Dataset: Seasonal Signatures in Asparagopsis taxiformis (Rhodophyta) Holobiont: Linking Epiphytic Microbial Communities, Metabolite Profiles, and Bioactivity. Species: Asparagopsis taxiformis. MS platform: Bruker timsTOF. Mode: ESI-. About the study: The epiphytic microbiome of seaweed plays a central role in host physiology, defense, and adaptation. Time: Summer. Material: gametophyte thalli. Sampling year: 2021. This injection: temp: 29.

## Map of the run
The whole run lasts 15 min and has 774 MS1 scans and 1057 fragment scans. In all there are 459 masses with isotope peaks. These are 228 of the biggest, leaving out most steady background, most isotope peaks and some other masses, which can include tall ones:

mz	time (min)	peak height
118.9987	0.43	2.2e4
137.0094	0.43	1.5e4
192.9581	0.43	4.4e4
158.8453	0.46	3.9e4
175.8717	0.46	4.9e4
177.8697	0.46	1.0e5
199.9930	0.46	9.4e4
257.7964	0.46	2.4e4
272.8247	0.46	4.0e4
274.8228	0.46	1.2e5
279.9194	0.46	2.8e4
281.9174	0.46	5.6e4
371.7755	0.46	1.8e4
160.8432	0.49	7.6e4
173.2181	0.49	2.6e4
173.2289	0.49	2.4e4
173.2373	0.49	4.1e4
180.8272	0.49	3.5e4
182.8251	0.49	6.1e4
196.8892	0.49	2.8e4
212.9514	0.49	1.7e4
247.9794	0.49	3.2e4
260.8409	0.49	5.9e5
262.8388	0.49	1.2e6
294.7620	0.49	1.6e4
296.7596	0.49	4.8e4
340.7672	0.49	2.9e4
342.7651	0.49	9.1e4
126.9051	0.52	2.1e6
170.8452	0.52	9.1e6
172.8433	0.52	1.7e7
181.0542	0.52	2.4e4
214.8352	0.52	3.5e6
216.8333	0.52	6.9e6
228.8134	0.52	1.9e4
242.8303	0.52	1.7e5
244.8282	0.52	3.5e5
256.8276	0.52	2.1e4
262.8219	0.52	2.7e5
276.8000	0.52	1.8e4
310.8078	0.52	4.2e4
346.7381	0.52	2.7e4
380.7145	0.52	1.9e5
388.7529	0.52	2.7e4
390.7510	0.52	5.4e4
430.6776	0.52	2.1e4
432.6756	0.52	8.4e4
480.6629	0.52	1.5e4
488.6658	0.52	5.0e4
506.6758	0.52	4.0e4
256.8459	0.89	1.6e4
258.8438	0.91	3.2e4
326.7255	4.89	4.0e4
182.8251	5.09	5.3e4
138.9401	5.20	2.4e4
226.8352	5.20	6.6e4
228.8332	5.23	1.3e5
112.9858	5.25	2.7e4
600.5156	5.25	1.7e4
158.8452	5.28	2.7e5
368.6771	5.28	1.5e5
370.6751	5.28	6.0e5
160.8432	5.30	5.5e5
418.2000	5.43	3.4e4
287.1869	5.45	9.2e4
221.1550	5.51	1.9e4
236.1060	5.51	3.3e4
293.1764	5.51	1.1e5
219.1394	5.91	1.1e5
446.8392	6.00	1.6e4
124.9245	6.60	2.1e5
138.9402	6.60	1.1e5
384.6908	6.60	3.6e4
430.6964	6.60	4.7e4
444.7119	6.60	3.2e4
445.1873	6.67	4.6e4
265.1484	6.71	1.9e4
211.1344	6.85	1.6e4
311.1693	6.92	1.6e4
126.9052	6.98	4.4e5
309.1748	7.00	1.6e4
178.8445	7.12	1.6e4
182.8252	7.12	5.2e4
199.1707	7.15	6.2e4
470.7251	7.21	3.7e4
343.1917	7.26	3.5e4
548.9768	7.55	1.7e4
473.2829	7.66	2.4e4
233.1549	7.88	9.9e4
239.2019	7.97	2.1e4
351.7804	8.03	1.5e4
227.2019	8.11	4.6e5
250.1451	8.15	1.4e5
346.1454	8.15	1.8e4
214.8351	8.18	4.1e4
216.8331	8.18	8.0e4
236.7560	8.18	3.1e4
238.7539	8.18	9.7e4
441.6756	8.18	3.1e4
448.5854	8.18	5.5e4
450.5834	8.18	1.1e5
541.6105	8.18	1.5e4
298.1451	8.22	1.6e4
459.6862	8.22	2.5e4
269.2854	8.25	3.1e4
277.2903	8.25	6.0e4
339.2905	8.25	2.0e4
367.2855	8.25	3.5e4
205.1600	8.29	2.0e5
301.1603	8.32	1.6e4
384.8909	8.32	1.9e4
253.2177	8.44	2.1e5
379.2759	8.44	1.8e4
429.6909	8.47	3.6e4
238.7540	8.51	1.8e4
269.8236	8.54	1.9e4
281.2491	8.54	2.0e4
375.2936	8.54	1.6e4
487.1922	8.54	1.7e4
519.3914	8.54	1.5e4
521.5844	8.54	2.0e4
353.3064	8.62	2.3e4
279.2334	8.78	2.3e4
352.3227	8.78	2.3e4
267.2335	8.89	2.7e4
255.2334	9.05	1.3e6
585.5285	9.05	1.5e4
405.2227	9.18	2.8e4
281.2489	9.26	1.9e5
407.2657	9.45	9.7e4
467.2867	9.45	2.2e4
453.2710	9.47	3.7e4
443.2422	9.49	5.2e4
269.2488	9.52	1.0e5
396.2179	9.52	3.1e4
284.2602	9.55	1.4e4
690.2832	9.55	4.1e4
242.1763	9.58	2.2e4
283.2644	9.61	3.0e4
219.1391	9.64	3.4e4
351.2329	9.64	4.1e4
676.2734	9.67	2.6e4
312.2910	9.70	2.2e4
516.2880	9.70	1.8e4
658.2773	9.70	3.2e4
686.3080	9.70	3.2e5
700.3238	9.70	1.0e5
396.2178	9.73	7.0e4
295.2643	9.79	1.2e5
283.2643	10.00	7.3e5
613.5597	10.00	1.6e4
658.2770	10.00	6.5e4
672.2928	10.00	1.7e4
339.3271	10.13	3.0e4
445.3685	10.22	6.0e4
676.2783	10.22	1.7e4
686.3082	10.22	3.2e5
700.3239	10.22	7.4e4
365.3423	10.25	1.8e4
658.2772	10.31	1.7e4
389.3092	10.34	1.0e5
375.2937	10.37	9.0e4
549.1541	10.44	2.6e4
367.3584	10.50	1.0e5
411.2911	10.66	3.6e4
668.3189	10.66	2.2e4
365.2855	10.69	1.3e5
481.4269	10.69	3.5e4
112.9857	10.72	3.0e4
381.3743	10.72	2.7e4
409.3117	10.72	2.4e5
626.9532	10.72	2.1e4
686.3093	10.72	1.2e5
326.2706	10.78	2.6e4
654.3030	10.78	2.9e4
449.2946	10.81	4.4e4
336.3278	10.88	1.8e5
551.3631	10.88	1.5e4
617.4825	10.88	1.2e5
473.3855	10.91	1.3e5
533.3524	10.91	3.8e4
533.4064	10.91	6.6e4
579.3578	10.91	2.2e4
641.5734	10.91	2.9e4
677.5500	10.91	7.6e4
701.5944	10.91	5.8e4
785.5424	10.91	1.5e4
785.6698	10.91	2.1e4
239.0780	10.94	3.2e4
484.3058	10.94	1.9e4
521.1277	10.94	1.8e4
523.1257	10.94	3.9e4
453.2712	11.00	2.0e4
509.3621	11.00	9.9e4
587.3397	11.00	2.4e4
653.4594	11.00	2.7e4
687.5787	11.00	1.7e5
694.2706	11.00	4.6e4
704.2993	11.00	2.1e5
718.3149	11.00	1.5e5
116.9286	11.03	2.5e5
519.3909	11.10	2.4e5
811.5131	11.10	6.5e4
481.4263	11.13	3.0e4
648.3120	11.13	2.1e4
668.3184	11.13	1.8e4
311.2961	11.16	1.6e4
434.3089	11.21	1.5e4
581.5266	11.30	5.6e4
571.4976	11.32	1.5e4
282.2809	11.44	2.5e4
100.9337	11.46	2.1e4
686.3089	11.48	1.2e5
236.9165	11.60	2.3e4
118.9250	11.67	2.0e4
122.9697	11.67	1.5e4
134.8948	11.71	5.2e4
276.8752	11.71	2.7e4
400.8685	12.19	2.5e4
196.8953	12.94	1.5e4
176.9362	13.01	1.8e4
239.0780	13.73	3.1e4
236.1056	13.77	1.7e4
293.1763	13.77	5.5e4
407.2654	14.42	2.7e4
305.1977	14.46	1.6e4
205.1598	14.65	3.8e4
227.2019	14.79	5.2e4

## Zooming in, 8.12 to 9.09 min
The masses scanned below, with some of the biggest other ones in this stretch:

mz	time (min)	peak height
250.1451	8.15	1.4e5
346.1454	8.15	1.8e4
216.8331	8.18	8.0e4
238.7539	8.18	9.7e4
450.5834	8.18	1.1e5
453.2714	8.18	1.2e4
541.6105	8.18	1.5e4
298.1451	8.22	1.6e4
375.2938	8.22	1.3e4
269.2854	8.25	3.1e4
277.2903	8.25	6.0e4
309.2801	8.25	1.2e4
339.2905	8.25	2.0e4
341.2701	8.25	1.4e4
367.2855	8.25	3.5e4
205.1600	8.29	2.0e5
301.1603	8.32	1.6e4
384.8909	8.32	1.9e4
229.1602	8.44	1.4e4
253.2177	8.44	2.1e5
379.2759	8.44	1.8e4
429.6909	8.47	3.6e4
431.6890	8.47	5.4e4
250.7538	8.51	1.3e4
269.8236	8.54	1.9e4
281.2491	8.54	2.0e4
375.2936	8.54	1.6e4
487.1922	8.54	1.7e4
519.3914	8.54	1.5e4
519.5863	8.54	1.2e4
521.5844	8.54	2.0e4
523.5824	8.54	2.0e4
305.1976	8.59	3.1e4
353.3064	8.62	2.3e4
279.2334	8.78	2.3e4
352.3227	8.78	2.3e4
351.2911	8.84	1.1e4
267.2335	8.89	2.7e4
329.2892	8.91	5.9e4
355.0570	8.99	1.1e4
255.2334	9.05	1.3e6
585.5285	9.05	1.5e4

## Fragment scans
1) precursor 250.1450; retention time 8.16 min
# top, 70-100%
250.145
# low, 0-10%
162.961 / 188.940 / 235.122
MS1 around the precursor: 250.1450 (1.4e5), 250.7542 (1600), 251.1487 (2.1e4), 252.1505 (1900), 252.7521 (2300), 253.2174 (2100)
The ion is C14H20NO3-.
Peak formulas, by exact mass:
235.122 C13H17NO3-•
250.145 C14H20NO3- precursor
Candidates for C14H21NO3 [M-H]-, with the chance of each:
CCCCC(=O)NCCc1ccc(O)c(OC)c1 (in silico), p=0.12
4-hydroxy-3-methoxy-N,N-di(propan-2-yl)benzamide, COc1cc(C(=O)N(C(C)C)C(C)C)ccc1O, p=0.04
none of these, p=0.84

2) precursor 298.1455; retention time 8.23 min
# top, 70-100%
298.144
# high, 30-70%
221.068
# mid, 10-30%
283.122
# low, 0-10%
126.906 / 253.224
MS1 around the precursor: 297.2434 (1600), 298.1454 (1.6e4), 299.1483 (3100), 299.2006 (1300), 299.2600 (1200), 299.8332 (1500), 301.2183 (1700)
Ion formula probably C18H20NO3-.

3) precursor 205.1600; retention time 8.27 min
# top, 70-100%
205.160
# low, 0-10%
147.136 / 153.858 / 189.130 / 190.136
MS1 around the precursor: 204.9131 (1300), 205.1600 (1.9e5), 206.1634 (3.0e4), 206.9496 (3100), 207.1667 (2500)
The ion is C14H21O-. A better scan would help confirm this.

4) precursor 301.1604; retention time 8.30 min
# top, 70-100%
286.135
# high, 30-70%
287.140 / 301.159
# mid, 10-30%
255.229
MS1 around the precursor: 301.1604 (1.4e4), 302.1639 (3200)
Ion formula probably C22H21O-. A better scan would help confirm this.

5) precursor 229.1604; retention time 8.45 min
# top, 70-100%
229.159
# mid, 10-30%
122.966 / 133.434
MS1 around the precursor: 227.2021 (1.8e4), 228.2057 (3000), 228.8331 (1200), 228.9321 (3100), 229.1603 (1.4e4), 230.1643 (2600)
The ion is C16H21O-. A better scan would help confirm this.

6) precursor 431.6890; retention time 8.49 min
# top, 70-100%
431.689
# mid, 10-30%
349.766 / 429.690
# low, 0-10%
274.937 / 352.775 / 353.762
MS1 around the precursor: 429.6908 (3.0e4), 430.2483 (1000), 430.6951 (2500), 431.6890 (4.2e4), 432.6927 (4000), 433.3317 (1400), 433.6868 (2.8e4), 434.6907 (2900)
Reads as inorganic or metal-containing ion. A better scan would help confirm this.

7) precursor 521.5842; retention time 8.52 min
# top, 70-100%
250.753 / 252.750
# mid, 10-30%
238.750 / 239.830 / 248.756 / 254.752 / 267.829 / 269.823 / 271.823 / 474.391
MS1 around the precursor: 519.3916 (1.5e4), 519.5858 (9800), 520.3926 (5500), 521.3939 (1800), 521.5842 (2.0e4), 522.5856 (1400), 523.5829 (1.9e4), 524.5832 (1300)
Reads as inorganic or metal-containing ion.

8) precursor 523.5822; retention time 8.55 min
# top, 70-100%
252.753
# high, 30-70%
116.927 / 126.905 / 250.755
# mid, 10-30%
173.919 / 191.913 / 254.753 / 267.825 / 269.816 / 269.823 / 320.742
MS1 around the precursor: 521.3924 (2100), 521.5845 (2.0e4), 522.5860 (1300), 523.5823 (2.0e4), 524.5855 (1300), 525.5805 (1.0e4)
Reads as inorganic or metal-containing ion.

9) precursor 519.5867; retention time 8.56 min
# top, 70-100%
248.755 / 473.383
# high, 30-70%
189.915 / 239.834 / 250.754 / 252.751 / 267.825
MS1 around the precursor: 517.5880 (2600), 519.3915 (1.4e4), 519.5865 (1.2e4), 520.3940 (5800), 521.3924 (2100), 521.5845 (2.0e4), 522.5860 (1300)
Reads as inorganic or metal-containing ion. The spectrum may be mixed.

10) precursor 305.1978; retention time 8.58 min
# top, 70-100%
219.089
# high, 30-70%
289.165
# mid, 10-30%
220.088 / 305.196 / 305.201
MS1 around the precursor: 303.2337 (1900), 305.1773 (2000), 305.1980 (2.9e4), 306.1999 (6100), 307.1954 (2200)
Ion formula probably C15H29O6-. A better scan would help confirm this.

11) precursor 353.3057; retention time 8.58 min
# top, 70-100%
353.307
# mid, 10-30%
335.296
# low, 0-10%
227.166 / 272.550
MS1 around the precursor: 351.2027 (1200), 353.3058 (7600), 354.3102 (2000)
Likely formula C22H42O3 ([M-H]-, ion C22H41O3-).
Peak formulas, by exact mass:
227.166 C13H23O3- (C9H18 lost)
335.296 C22H39O2- (H2O lost)
353.307 C22H41O3- precursor

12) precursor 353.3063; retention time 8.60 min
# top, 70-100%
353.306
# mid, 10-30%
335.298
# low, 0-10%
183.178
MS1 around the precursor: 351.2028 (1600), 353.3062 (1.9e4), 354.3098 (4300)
The ion is C22H41O3-. A better scan would help confirm this.

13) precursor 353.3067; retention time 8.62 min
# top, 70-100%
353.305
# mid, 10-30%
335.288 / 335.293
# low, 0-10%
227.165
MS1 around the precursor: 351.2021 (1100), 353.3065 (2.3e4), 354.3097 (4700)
The ion is C22H41O3-. A better scan would help confirm this.

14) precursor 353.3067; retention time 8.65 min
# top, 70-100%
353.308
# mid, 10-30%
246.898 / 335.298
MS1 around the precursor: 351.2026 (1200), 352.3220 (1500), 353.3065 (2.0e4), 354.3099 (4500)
The ion is C22H41O3-. A better scan would help confirm this.

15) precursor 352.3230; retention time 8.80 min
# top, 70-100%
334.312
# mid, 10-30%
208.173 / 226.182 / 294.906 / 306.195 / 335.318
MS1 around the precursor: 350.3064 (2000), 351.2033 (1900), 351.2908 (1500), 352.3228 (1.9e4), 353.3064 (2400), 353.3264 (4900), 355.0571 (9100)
Likely formula C22H43NO2 ([M-H]-, ion C22H42NO2-).
Peak formulas, by exact mass:
226.182 C13H24NO2- (C9H18 lost)
334.312 C22H40NO- (H2O lost)

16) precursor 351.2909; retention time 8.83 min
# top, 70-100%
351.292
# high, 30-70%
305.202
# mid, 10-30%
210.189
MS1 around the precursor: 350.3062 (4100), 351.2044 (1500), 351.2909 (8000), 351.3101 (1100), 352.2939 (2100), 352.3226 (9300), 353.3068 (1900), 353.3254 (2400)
The ion is C22H39O3-. A better scan would help confirm this.

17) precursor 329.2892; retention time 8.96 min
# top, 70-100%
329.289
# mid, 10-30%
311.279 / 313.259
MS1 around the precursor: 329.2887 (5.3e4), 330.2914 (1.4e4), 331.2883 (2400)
Ion formula probably C20H41OS-. A better scan would help confirm this.

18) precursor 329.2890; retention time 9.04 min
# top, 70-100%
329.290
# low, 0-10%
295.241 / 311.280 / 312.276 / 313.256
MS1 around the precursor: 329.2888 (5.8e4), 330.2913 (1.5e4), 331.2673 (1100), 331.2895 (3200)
Ion formula probably C20H41OS-. A better scan would help confirm this.

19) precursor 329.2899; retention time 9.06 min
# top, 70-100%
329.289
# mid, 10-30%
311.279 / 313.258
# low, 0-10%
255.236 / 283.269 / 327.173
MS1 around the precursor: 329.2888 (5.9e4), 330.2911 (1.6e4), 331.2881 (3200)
Ion formula probably C20H41OS-. A better scan would help confirm this.
Peak formulas, by exact mass:
311.279 C20H39S- (H2O lost)
313.258 C19H37OS- (CH4 lost)
329.289 C20H41OS- precursor

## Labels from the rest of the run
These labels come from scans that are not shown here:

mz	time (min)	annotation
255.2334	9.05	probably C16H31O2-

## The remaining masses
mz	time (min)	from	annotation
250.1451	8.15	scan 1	C14H20NO3-
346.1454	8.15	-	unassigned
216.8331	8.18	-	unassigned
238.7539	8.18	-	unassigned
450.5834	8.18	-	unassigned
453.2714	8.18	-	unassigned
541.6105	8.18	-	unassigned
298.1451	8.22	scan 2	tentatively C18H20NO3-
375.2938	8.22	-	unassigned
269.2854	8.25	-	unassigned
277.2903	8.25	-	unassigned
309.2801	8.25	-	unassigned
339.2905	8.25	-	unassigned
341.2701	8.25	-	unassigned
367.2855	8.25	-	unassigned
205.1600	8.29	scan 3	probably C14H21O-
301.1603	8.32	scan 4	tentatively C22H21O-
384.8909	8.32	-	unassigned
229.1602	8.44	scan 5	probably C16H21O-
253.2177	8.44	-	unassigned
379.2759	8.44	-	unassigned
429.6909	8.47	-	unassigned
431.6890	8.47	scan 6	probably an inorganic or metal-containing ion
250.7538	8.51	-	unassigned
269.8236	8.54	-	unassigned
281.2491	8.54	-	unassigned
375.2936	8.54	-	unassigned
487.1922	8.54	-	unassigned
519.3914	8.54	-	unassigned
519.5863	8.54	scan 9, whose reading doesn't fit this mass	unassigned
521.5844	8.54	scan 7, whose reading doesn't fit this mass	unassigned
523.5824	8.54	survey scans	probably an isotope peak of 521.5844
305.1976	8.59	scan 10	tentatively C15H29O6-
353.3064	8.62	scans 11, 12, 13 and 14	probably C22H42O3 [M-H]-
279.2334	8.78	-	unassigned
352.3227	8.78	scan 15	probably C22H43NO2 [M-H]-
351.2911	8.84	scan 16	probably C22H39O3-
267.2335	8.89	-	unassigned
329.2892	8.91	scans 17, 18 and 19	tentatively C20H41OS-
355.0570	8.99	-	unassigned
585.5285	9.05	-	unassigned